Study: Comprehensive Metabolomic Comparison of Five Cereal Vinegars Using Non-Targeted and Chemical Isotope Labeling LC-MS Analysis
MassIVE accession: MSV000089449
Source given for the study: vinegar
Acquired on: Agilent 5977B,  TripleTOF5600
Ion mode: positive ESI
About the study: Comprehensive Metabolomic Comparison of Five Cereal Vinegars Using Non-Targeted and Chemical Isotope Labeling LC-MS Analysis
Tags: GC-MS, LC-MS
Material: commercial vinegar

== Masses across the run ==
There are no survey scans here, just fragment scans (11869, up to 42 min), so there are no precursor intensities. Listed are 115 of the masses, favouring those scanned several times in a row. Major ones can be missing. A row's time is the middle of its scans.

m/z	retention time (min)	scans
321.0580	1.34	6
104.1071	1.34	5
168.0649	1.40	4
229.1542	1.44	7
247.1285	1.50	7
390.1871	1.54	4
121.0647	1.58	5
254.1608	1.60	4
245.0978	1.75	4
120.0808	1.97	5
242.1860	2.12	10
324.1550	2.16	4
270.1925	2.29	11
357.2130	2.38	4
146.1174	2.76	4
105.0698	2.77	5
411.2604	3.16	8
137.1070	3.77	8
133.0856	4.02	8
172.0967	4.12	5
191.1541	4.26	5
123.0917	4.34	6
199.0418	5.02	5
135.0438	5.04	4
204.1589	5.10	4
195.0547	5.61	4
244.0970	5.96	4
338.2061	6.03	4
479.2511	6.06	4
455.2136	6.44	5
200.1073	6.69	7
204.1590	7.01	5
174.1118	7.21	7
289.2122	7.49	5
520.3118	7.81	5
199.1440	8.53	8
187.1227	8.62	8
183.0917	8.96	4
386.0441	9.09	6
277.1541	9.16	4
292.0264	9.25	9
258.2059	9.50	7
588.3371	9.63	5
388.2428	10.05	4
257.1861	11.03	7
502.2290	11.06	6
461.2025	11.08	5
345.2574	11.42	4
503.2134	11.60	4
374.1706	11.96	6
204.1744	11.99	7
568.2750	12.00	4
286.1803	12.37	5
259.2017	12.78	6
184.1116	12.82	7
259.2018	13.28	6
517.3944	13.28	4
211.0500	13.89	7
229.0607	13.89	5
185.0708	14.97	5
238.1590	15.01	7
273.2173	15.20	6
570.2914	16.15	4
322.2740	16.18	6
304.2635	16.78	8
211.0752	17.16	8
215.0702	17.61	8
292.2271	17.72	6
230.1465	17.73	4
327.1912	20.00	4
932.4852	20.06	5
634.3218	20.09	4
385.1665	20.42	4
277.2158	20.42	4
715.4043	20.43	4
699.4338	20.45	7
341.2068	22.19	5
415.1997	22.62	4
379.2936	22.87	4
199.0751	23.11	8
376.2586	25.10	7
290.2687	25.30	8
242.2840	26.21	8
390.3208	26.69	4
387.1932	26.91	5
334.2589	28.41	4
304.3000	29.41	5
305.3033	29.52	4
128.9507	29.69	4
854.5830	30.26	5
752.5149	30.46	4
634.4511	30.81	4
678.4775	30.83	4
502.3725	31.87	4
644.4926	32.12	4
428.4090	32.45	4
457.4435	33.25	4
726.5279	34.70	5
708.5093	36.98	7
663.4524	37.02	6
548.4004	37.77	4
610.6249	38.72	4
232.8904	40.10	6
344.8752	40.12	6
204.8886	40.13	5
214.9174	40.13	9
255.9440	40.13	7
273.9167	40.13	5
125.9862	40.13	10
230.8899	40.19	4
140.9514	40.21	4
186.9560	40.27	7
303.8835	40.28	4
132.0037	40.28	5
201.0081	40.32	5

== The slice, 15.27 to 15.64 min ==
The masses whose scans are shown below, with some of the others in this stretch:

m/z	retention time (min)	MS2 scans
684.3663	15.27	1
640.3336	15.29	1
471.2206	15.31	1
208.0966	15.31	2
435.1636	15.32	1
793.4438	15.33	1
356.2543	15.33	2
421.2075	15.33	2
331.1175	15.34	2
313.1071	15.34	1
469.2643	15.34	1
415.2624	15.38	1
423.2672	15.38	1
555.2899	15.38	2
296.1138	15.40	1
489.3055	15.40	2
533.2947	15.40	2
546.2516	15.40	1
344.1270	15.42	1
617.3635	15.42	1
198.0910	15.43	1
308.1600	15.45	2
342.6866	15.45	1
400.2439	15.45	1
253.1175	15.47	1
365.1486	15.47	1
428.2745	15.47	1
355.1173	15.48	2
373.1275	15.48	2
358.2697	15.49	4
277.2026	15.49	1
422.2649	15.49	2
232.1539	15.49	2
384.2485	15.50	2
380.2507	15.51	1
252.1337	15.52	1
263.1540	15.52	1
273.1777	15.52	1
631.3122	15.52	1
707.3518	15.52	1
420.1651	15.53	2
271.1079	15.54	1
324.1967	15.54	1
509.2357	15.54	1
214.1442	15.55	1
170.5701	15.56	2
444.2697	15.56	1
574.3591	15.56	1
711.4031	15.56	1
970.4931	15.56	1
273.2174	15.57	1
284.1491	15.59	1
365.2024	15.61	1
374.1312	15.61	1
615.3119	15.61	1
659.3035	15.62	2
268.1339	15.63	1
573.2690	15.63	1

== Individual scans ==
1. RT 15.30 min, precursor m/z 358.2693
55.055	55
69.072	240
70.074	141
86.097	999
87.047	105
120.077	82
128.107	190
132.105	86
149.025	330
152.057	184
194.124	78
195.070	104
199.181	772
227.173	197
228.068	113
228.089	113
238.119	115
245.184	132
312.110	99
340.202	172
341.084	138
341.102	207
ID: C18H36N3O4+; most likely C18H35N3O4 as [M+H]+. No structure assigned. Confidence 0.78.
Chance of each structure for C18H35N3O4 [M+H]+:
  Leu-leu-leu, CC(C)CC(N)C(=O)NC(CC(C)C)C(=O)NC(CC(C)C)C(=O)O, p=0.18
  Ile-Ile-Ile, CCC(C)C(N)C(=O)NC(C(=O)NC(C(=O)O)C(C)CC)C(C)CC, p=0.09
  Leu-Ile-Ile, CCC(C)C(NC(=O)C(NC(=O)C(N)CC(C)C)C(C)CC)C(=O)O, p=0.07
  Ile-Leu-Leu, CCC(C)C(N)C(=O)NC(CC(C)C)C(=O)NC(CC(C)C)C(=O)O, p=0.06
  Leu-Leu-Ile, CCC(C)C(NC(=O)C(CC(C)C)NC(=O)C(N)CC(C)C)C(=O)O, p=0.05
  something else, p=0.55
Annotated peaks:
  55.055 = C4H7+
  86.097 = C5H12N+
  120.077 = C3H10N3O2+
  128.107 = C7H14NO+
  199.181 = C11H23N2O+
  245.184 = C12H25N2O3+

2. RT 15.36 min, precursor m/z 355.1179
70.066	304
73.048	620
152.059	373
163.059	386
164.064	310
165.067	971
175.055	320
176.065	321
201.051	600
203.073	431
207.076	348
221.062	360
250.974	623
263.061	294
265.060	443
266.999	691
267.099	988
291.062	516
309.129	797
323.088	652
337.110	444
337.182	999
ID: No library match. No formula scored well. Precursor loses H2O to 337.110, C6H12O6 to 175.055. By mass alone: 70.066 C4H8N+. Commonly read as 70.066 (proline immonium), though other structures fit.

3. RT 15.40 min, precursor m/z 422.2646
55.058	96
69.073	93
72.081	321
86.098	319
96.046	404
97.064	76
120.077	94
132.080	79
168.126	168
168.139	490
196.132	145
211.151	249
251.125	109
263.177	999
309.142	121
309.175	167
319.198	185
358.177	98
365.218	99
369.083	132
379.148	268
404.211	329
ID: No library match. No formula scored well. By mass alone: 168.139 C10H18NO+, 86.098 C5H12N+, 72.081 C4H10N+. Commonly read as 86.098 (leucine or isoleucine immonium), though other structures fit.

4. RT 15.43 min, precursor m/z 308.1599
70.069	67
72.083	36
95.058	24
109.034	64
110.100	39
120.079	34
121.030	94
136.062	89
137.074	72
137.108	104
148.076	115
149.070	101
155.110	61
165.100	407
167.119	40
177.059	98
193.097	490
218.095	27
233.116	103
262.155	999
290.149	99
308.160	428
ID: C15H22N3O4+; most likely C15H21N3O4 as [M+H]+. No structure assigned. Confidence 0.93. Class: Carboxylic acids and derivatives.
Annotated peaks:
  121.030 = C7H5O2+
  136.062 = C4H10NO4+
  137.108 = C8H13N2+
  148.076 = C9H10NO+
  193.097 = C10H13N2O2+
  262.155 = C14H20N3O2+
  290.149 = C15H20N3O3+
  308.160 = precursor

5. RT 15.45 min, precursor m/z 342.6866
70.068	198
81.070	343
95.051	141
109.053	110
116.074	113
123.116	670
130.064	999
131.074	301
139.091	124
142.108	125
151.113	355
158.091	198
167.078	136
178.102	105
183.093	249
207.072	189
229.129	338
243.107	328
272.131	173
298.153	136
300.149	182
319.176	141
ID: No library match. No formula scored well. By mass alone: 81.070 C6H9+.

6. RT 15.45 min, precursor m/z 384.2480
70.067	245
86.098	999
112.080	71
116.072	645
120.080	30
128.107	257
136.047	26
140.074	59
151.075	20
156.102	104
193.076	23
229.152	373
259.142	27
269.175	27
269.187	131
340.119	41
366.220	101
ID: Best ion formula, uncertain: C19H34N3O5+. A better scan would help confirm this. Confidence 0.69.
Annotated peaks:
  86.098 = C5H12N+
  128.107 = C7H14NO+
  156.102 = C8H14NO2+
  269.187 = C14H25N2O3+

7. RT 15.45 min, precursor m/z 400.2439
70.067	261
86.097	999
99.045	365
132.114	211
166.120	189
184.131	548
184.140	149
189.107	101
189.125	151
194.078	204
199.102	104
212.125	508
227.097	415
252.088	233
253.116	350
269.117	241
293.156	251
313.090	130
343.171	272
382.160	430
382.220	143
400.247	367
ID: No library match. No formula scored well. By mass alone: 132.114 C5H14N3O+, 86.097 C5H12N+. Commonly read as 86.097 (leucine or isoleucine immonium), though other structures fit.

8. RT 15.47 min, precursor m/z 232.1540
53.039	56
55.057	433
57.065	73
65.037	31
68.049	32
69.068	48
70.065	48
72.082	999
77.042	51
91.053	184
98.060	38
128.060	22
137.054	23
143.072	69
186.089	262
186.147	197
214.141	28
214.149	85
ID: Composition C11H22NO4+; not identified further. Confidence 0.98. Class: Carboxylic acids and derivatives.
Annotated peaks:
  53.039 = C4H5+
  70.065 = C4H8N+
  72.082 = C4H10N+
  91.053 = C7H7+
  143.072 = C7H11O3+
  186.147 = C10H20NO2+

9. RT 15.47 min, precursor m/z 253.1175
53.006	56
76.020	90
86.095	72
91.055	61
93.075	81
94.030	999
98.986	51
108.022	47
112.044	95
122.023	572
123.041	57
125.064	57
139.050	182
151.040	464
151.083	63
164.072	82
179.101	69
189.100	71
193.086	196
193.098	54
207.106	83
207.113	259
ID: Composition C12H17N2O4+; not identified further. Confidence 1.00. Class: Carboxylic acids and derivatives.
Annotated peaks:
  86.095 = C5H12N+
  91.055 = C7H7+
  94.030 = C5H4NO+
  122.023 = C6H4NO2+
  123.041 = C2H7N2O4+
  139.050 = C6H7N2O2+
  151.040 = C8H7O3+
  193.086 = C11H13O3+
  193.098 = C10H13N2O2+
  207.113 = C11H15N2O2+

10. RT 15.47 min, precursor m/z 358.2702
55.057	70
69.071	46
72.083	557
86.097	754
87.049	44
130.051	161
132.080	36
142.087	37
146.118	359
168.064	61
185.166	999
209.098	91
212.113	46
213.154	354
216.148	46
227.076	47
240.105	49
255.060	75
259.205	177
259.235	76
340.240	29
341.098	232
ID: Best ion formula, uncertain: C18H36N3O4+. A better scan would help confirm this. Confidence 0.85.
Annotated peaks:
  69.071 = C5H9+
  86.097 = C5H12N+
  146.118 = C7H16NO2+
  185.166 = C10H21N2O+

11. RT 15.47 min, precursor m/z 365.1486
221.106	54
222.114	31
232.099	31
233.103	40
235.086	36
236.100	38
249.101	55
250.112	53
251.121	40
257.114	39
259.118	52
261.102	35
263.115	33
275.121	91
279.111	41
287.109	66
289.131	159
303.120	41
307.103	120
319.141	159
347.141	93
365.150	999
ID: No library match. No formula scored well. Precursor loses H2O to 347.141.

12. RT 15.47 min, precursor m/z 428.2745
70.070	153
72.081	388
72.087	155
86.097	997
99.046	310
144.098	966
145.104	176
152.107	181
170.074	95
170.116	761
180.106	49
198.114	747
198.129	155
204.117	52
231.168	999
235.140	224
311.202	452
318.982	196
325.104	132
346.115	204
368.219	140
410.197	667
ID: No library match. No formula scored well. By mass alone: 86.097 C5H12N+, 72.081 C4H10N+. Commonly read as 86.097 (leucine or isoleucine immonium), though other structures fit.

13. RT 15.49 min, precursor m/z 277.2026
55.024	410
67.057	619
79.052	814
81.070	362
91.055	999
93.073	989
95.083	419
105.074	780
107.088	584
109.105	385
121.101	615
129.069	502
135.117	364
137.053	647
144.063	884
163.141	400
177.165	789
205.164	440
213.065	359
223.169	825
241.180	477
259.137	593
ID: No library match. No formula scored well.

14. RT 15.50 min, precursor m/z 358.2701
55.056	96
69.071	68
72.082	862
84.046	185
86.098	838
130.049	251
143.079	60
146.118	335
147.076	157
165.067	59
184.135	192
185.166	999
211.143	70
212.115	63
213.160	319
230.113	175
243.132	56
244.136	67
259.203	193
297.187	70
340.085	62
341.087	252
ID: C18H36N3O4+; most likely C18H35N3O4 as [M+H]+. No structure assigned. Confidence 0.99. Class: Polypeptides.
Annotated peaks:
  69.071 = C5H9+
  72.082 = C4H10N+
  84.046 = C4H6NO+
  86.098 = C5H12N+
  130.049 = C5H8NO3+
  146.118 = C7H16NO2+
  147.076 = C5H11N2O3+
  165.067 = C8H9N2O2+
  185.166 = C10H21N2O+
  211.143 = C11H19N2O2+
  213.160 = C11H21N2O2+
  230.113 = C9H16N3O4+
  259.203 = C13H27N2O3+

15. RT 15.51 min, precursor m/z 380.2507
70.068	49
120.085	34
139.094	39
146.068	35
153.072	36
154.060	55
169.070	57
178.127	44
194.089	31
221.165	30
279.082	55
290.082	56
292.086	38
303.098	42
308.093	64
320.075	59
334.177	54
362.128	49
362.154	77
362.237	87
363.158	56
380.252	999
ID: Composition C18H35N3NaO4+; not identified further. This ion alone may not settle the call.

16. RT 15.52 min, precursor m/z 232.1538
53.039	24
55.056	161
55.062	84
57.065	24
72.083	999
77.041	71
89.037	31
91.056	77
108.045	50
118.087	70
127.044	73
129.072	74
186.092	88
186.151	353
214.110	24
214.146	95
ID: Composition C11H22NO4+; not identified further. A better scan would help confirm this. Some main peaks are unassigned, so the spectrum may be mixed.

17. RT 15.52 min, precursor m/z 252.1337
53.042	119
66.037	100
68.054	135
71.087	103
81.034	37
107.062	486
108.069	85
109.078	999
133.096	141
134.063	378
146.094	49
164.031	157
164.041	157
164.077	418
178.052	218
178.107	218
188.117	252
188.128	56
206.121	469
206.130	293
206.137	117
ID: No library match. No formula scored well. Precursor loses CH2O2 to 206.130. By mass alone: 133.096 C5H13N2O2+.

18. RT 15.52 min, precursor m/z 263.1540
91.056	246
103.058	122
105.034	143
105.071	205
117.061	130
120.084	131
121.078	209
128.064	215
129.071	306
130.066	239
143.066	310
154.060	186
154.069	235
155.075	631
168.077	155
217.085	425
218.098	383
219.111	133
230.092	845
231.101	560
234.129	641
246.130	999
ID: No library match. No formula scored well. Precursor loses C2H7N to 218.098. By mass alone: 130.066 C9H8N+, 129.071 C10H9+, 105.071 C8H9+, 91.056 C7H7+. Commonly read as 130.066 (indole methylene), 91.056 (benzyl or tropylium), though other structures fit.

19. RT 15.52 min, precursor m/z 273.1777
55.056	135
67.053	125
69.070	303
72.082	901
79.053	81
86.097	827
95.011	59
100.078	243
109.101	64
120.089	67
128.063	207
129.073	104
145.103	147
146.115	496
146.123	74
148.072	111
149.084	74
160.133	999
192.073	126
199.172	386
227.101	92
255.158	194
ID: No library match. No formula scored well. By mass alone: 86.097 C5H12N+, 72.082 C4H10N+, 69.070 C5H9+. Commonly read as 86.097 (leucine or isoleucine immonium), though other structures fit.

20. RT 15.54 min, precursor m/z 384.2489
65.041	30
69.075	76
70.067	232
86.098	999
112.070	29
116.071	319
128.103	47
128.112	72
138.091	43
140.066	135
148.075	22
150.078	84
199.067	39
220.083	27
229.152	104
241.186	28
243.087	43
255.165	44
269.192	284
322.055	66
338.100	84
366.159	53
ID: C19H34N3O5+; most likely C19H33N3O5 as [M+H]+. No structure assigned. Some main peaks are unassigned, so the spectrum may be mixed.

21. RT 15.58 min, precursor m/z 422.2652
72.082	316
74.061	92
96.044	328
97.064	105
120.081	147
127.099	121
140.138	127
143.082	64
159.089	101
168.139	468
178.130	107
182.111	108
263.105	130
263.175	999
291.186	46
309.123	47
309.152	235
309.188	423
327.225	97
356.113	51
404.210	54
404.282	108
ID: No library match. No formula scored well. By mass alone: 120.081 C8H10N+, 74.061 C3H8NO+.

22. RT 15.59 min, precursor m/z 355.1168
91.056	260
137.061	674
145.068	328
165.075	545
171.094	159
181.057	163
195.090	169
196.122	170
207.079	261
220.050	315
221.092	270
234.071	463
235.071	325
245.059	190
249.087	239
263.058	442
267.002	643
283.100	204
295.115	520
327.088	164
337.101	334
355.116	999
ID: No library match. No formula scored well. Precursor loses C2H4 to 327.088.

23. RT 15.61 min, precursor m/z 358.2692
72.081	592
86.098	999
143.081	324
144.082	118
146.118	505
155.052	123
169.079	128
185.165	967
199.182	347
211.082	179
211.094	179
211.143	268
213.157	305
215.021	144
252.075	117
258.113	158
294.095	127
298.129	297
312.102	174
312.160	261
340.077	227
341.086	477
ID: Best ion formula, uncertain: C18H36N3O4+. Confidence 0.89.
Annotated peaks:
  72.081 = C4H10N+
  86.098 = C5H12N+
  143.081 = C6H11N2O2+
  146.118 = C7H16NO2+
  185.165 = C10H21N2O+
  199.182 = C11H23N2O+
  211.143 = C11H19N2O2+

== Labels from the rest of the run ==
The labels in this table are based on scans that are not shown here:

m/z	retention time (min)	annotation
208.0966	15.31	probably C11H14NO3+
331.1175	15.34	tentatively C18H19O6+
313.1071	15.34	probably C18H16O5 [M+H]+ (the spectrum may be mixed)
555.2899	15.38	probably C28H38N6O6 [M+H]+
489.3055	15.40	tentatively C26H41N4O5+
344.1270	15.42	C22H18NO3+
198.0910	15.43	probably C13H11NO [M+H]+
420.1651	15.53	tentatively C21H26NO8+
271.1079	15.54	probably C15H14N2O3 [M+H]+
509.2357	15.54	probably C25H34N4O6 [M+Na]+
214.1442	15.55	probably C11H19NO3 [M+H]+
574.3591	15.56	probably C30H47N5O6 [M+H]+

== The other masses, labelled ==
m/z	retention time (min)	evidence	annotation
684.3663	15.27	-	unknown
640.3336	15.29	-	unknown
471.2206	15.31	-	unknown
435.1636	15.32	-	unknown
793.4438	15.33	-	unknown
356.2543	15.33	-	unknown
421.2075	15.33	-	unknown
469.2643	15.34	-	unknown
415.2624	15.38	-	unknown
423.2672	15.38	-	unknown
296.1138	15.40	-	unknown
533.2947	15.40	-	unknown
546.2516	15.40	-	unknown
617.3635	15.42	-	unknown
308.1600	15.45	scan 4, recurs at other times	probably C15H21N3O4 [M+H]+ (perhaps background, or a peak's tail)
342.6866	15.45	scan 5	unknown
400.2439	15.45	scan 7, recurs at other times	unknown (perhaps background, or a peak's tail)
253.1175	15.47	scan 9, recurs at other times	C12H17N2O4+ (perhaps background, or a peak's tail)
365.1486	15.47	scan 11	unknown
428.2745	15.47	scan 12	unknown
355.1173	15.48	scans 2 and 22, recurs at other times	unknown (perhaps background, or a peak's tail)
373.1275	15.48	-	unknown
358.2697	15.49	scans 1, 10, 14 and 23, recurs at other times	probably C18H35N3O4 [M+H]+ (perhaps background, or a peak's tail)
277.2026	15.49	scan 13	unknown
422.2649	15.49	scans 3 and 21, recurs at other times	unknown (perhaps background, or a peak's tail)
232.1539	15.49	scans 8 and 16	C11H22NO4+
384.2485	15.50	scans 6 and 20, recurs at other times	probably C19H33N3O5 [M+H]+ (the spectrum may be mixed) (perhaps background, or a peak's tail)
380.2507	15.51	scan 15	probably C18H35N3NaO4+
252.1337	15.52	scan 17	unknown
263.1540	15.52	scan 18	unknown
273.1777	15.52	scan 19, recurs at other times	unknown (perhaps background, or a peak's tail)
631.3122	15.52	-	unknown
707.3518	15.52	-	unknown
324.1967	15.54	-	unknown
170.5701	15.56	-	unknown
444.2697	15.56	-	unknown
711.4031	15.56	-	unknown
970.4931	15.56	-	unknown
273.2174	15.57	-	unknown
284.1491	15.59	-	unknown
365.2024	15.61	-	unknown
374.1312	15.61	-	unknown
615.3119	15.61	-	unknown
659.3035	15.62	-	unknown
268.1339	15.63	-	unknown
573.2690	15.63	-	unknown